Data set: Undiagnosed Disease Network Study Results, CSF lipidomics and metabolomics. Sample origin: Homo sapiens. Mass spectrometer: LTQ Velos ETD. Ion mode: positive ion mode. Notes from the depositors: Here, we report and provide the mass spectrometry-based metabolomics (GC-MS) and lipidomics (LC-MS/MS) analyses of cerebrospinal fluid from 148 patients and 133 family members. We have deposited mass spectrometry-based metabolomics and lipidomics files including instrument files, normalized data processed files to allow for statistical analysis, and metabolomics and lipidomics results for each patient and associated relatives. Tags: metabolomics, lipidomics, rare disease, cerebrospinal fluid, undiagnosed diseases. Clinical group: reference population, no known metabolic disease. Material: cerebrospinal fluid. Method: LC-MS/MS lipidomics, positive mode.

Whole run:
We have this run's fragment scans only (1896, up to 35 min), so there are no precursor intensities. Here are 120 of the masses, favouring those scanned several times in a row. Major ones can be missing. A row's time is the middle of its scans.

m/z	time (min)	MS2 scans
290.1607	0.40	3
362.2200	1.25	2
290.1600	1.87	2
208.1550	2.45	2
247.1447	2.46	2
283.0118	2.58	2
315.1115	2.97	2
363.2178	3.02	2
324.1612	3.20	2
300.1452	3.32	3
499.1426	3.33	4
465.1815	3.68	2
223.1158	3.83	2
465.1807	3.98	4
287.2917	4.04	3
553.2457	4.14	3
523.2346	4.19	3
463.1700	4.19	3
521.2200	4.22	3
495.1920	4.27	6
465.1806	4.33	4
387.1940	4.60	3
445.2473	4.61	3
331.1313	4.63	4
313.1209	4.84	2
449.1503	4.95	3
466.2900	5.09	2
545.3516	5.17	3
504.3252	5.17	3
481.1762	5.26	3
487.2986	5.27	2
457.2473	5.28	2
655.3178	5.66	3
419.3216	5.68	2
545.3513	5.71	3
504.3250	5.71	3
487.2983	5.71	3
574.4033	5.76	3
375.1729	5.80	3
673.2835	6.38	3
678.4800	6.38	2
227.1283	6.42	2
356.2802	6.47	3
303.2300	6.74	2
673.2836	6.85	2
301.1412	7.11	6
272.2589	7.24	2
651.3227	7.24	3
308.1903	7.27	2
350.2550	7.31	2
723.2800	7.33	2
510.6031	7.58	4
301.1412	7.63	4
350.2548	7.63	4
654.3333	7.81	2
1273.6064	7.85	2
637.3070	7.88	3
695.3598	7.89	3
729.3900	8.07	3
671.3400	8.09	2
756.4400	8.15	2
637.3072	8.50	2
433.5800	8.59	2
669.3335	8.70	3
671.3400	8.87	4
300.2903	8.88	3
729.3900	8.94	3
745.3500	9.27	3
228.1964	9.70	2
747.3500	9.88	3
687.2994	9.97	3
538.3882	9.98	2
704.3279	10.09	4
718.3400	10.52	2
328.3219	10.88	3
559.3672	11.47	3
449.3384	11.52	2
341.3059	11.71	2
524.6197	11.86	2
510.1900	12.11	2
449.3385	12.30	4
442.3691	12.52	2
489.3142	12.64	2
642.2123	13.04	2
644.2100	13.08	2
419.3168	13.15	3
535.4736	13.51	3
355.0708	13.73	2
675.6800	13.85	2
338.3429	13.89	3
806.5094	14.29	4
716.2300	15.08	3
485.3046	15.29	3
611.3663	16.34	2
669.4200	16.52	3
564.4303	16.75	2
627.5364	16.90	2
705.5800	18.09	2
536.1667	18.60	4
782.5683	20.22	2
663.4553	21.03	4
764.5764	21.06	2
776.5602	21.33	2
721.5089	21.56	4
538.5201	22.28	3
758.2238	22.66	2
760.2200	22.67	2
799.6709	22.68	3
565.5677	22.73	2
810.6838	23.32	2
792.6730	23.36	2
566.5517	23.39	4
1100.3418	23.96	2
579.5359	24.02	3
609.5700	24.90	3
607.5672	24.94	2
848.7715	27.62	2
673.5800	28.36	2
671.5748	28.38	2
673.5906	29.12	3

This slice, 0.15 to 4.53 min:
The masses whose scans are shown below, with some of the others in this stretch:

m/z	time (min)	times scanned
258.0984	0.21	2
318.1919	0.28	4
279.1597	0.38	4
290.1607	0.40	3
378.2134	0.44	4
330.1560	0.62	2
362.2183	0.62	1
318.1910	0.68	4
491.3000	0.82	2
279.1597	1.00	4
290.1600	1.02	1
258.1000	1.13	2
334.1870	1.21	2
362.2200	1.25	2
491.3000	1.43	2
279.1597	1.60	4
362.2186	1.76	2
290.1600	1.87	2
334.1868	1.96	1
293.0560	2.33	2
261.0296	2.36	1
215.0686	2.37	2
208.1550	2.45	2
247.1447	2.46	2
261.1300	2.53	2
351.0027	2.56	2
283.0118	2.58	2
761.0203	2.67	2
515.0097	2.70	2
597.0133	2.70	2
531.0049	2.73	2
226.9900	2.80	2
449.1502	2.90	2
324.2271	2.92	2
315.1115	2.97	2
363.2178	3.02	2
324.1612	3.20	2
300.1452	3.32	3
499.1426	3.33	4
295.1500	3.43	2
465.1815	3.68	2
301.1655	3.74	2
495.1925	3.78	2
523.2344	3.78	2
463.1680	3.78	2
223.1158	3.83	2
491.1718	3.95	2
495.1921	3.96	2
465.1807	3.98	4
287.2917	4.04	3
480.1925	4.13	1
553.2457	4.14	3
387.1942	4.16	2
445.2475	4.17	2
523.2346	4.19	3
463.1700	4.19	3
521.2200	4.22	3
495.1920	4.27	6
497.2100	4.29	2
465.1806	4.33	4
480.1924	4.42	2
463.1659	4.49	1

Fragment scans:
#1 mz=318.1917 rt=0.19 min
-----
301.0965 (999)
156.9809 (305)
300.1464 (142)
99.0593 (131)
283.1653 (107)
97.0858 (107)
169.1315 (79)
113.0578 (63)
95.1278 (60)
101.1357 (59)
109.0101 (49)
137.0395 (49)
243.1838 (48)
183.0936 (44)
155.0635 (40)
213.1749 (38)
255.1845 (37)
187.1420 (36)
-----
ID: Composition C15H28NO6+; not identified further. A better scan would help confirm this. Some main peaks are unassigned, so the spectrum may be mixed.

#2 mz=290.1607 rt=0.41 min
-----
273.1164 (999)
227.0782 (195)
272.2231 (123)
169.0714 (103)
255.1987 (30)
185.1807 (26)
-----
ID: Composition C13H24NO6+; not identified further. A better scan would help confirm this. Some main peaks are unassigned, so the spectrum may be mixed.

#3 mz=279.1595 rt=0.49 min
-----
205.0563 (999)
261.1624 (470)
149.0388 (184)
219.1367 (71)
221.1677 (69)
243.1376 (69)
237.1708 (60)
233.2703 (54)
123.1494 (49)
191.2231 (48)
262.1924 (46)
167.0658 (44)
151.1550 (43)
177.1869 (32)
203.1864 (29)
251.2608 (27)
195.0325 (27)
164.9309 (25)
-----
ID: Composition C16H23O4+; not identified further. A better scan would help confirm this. Some main peaks are unassigned, so the spectrum may be mixed.

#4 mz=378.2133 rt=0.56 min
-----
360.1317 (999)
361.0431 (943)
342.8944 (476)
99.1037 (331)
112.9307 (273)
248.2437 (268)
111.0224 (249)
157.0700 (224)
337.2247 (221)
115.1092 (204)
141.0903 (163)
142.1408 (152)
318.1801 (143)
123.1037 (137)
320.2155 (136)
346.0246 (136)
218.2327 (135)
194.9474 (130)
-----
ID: Ion formula probably C17H32NO8+. A better scan would help confirm this. Some main peaks are unassigned, so the spectrum may be mixed.

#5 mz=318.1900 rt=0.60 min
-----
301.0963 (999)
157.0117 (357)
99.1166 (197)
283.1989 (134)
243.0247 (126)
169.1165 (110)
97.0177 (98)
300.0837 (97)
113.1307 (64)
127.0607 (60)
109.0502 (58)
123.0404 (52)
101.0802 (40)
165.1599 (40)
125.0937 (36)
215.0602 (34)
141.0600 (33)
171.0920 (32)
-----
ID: By mass alone: 109.0502 C3H9O4+, 99.1166 C7H15+. No confident formula. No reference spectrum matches.

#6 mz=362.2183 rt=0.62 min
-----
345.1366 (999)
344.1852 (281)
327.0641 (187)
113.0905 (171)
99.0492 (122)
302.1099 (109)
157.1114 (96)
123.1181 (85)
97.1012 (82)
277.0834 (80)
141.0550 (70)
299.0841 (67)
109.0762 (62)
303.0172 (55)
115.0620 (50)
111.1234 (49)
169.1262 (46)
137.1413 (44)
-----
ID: By mass alone: 141.0550 C7H9O3+, 109.0762 C6H9N2+, 97.1012 C7H13+. No confident formula. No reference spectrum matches.

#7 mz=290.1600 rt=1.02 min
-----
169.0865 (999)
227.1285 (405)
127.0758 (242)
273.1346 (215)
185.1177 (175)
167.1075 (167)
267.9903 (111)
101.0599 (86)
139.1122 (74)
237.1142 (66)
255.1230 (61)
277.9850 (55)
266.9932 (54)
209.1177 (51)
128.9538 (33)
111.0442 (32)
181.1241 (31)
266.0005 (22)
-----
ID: C13H24NO6+; most likely C13H20O6 as [M+NH4]+. No structure assigned. Estimated probability 0.89.
Possible structures for C13H20O6 [M+NH4]+ (probability):
6,8-dioxotridecanedioic acid, O=C(O)CCCCC(=O)CC(=O)CCCCC(=O)O (0.05)
CCC1CC(=O)OC(C)CC(=O)OC(C)CC(=O)O1 (0.03)
CC(C)(CC(=O)CC(=O)CC(C)(C)C(=O)O)C(=O)O (in silico) (0.03)
something else (0.89)

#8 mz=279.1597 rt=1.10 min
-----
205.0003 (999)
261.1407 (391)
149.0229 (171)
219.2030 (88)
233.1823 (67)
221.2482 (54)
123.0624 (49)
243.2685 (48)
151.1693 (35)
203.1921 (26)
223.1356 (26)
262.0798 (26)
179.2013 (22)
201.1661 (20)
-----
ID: Ion formula probably C16H23O4+. Some main peaks are unassigned, so the spectrum may be mixed.

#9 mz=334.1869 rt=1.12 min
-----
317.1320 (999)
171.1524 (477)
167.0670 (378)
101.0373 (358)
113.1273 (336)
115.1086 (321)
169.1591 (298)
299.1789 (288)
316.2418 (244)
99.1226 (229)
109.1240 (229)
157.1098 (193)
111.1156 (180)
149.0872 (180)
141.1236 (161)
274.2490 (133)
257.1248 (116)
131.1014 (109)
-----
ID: By mass alone: 169.1591 C11H21O+. No confident formula. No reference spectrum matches.

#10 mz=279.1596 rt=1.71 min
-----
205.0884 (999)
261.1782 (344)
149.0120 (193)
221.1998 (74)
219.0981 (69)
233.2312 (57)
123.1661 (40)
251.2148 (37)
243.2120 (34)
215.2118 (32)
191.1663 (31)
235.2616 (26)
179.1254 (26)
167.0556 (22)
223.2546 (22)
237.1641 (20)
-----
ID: Ion formula probably C16H23O4+. A better scan would help confirm this. Some main peaks are unassigned, so the spectrum may be mixed.

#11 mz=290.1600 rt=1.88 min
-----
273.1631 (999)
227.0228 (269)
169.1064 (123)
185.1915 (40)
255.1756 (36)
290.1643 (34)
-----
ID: Composition C13H24NO6+; not identified further. A better scan would help confirm this. Some main peaks are unassigned, so the spectrum may be mixed.

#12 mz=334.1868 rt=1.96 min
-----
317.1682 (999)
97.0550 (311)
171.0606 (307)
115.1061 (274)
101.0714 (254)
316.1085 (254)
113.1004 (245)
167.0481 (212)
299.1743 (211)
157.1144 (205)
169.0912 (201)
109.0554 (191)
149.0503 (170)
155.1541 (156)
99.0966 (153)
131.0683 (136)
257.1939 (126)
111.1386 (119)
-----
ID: Composition C15H28NO7+; not identified further. A better scan would help confirm this. Some main peaks are unassigned, so the spectrum may be mixed.

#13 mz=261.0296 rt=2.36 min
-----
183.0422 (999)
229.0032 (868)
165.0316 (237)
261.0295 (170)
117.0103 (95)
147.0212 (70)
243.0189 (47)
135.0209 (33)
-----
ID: Likely metal adduct ion. Estimated probability 0.72.

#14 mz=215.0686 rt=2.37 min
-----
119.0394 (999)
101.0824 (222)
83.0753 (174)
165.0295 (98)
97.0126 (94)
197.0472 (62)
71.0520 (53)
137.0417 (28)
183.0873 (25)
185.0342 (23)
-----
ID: Ion formula probably C11H12NaO3+. A better scan would help confirm this. Some main peaks are unassigned, so the spectrum may be mixed.

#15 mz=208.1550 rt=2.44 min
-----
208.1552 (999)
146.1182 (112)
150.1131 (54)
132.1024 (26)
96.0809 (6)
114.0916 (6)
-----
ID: Fragments: 150.1131 C6H16NO3+, 146.1182 C7H16NO2+, 132.1024 C6H14NO2+, 114.0916 C6H12NO+, 96.0809 C6H10N+. Composition C9H22NO4+; not identified further. Estimated probability 1.00.
Possible structures for C9H22NO4 [M]+ (probability):
tris(2-hydroxyethyl)-(2-hydroxypropyl)azanium, CC(O)C[N+](CCO)(CCO)CCO (0.19)
tris(2-hydroxyethyl)-(3-hydroxypropyl)azanium, OCCC[N+](CCO)(CCO)CCO (0.09)
something else (0.72)

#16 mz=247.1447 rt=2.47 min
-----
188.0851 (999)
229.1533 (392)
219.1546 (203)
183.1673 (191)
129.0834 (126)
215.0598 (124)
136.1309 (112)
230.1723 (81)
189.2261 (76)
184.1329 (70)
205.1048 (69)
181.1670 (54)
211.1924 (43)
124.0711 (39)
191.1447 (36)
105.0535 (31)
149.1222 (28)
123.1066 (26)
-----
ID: Ion formula probably C14H19N2O2+. A better scan would help confirm this. Some main peaks are unassigned, so the spectrum may be mixed.

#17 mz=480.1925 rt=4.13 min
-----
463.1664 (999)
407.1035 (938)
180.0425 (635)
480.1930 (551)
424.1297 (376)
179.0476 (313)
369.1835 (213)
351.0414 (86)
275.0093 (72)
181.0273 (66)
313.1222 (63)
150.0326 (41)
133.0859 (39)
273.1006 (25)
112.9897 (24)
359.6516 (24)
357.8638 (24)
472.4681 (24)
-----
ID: Fragment formulas: 463.1664 C29H23N2O4+, 424.1297 C25H18N3O4+, 407.1035 C25H15N2O4+. Precursor ion composition C29H26N3O4+; no structure assigned.

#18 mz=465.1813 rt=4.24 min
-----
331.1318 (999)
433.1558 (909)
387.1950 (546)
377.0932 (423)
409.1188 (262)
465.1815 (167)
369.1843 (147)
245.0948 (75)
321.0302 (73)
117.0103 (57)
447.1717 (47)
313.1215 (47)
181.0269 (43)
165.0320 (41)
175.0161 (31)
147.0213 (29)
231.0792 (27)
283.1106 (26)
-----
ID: Mass differences fit CH4O to 433.1558, C4H8 to 409.1188. Tentative formulas, best first: C22H35KO6P+ 0.27. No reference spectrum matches.

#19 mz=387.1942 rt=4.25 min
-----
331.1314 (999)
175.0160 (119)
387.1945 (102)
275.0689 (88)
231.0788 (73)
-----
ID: Mass differences fit C4H8 to 331.1314. Tentative formulas, best first: C19H32O6P+ 0.43. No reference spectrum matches.

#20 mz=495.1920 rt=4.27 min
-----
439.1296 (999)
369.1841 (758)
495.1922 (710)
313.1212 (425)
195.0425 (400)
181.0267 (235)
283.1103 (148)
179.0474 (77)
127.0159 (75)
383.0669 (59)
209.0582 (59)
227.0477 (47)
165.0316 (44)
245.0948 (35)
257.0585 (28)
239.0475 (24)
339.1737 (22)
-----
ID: Mass differences fit C4H8 to 439.1296. Tentative formulas, best first: C21H37O9P2+ 0.85. Top candidate: [M+H]+ of C21H36O9P2. Assuming C21H37O9P2+: assigned ions: 439.1296 C17H29O9P2+, 369.1841 C19H30O5P+, 313.1212 C15H22O5P+, 195.0425 C6H12O5P+. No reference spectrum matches.

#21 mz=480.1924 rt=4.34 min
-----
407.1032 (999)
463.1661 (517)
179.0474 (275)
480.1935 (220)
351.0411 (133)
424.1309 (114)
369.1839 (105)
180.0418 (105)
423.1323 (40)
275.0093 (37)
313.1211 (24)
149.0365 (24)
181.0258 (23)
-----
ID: Mass differences fit NH3 to 463.1661. Tentative formulas, best first: C24H31N3NaO4S+ 0.10. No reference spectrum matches.

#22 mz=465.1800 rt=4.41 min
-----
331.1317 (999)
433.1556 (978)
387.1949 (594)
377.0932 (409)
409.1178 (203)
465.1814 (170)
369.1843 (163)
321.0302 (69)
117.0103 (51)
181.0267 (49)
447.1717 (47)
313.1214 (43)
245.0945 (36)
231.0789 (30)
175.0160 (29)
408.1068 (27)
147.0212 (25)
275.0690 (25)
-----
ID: Mass differences fit C4H8 to 409.1178. Tentative formulas, best first: C20H35O8P2+ 0.33. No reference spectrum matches.

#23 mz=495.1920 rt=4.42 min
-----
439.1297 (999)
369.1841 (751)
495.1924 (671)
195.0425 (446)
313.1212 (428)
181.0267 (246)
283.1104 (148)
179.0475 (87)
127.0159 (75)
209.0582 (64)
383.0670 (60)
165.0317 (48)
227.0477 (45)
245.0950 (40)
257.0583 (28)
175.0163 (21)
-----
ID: Mass differences fit C4H8 to 439.1297. Tentative formulas, best first: C21H37O9P2+ 0.77. Top candidate: [M+H]+ of C21H36O9P2. Assuming C21H37O9P2+: assigned ions: 439.1297 C17H29O9P2+, 369.1841 C19H30O5P+, 313.1212 C15H22O5P+, 195.0425 C6H12O5P+. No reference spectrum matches.

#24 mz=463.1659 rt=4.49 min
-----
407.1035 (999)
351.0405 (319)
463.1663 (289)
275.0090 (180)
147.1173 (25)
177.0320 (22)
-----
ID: Mass differences fit C4H8 to 407.1035. Tentative formulas, best first: C21H27N4O6S+ 0.14; C20H33O8P2+ 0.13. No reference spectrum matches.

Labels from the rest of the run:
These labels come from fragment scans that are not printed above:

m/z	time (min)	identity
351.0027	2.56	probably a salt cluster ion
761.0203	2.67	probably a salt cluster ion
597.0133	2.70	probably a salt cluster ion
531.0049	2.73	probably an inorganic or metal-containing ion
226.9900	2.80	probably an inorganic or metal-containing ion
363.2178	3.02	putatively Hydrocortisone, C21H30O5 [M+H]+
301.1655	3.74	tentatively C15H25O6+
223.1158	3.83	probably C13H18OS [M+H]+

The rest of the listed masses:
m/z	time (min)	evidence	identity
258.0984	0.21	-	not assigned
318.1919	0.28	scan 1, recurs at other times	probably C15H28NO6+ (the spectrum may be mixed) (perhaps background, or a peak's tail)
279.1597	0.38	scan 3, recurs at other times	probably C16H23O4+ (the spectrum may be mixed) (perhaps background, or a peak's tail)
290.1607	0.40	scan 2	probably C13H24NO6+ (the spectrum may be mixed)
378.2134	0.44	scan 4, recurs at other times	tentatively C17H32NO8+ (the spectrum may be mixed) (perhaps background, or a peak's tail)
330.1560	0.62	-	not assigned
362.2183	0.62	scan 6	not assigned
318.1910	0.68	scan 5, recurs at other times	not assigned (perhaps background, or a peak's tail)
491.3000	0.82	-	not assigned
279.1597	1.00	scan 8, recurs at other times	tentatively C16H23O4+ (the spectrum may be mixed) (perhaps background, or a peak's tail)
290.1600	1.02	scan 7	probably C13H20O6 [M+NH4]+
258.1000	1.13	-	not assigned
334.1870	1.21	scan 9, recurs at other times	not assigned (perhaps background, or a peak's tail)
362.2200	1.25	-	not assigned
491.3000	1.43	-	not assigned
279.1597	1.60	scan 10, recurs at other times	tentatively C16H23O4+ (the spectrum may be mixed) (perhaps background, or a peak's tail)
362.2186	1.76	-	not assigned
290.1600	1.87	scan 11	probably C13H24NO6+ (the spectrum may be mixed)
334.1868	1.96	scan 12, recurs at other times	probably C15H28NO7+ (the spectrum may be mixed) (perhaps background, or a peak's tail)
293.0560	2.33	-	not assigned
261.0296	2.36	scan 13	probably a metal adduct ion
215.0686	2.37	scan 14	tentatively C11H12NaO3+ (the spectrum may be mixed)
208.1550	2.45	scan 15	C9H22NO4+
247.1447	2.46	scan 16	tentatively C14H19N2O2+ (the spectrum may be mixed)
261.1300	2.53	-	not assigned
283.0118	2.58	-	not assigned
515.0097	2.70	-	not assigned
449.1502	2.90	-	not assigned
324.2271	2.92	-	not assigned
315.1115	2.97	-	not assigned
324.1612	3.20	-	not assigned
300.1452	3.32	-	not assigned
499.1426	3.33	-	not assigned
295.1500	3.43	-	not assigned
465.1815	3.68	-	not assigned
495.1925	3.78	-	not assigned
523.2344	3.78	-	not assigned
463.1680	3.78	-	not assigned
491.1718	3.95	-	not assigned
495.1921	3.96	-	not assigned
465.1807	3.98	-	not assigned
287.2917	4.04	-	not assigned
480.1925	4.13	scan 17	C29H26N3O4+
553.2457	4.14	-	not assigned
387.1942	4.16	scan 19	not assigned
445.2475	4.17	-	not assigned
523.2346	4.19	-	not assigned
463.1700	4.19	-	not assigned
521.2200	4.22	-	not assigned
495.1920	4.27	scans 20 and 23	not assigned
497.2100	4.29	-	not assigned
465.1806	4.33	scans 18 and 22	not assigned
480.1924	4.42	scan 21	not assigned
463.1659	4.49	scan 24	not assigned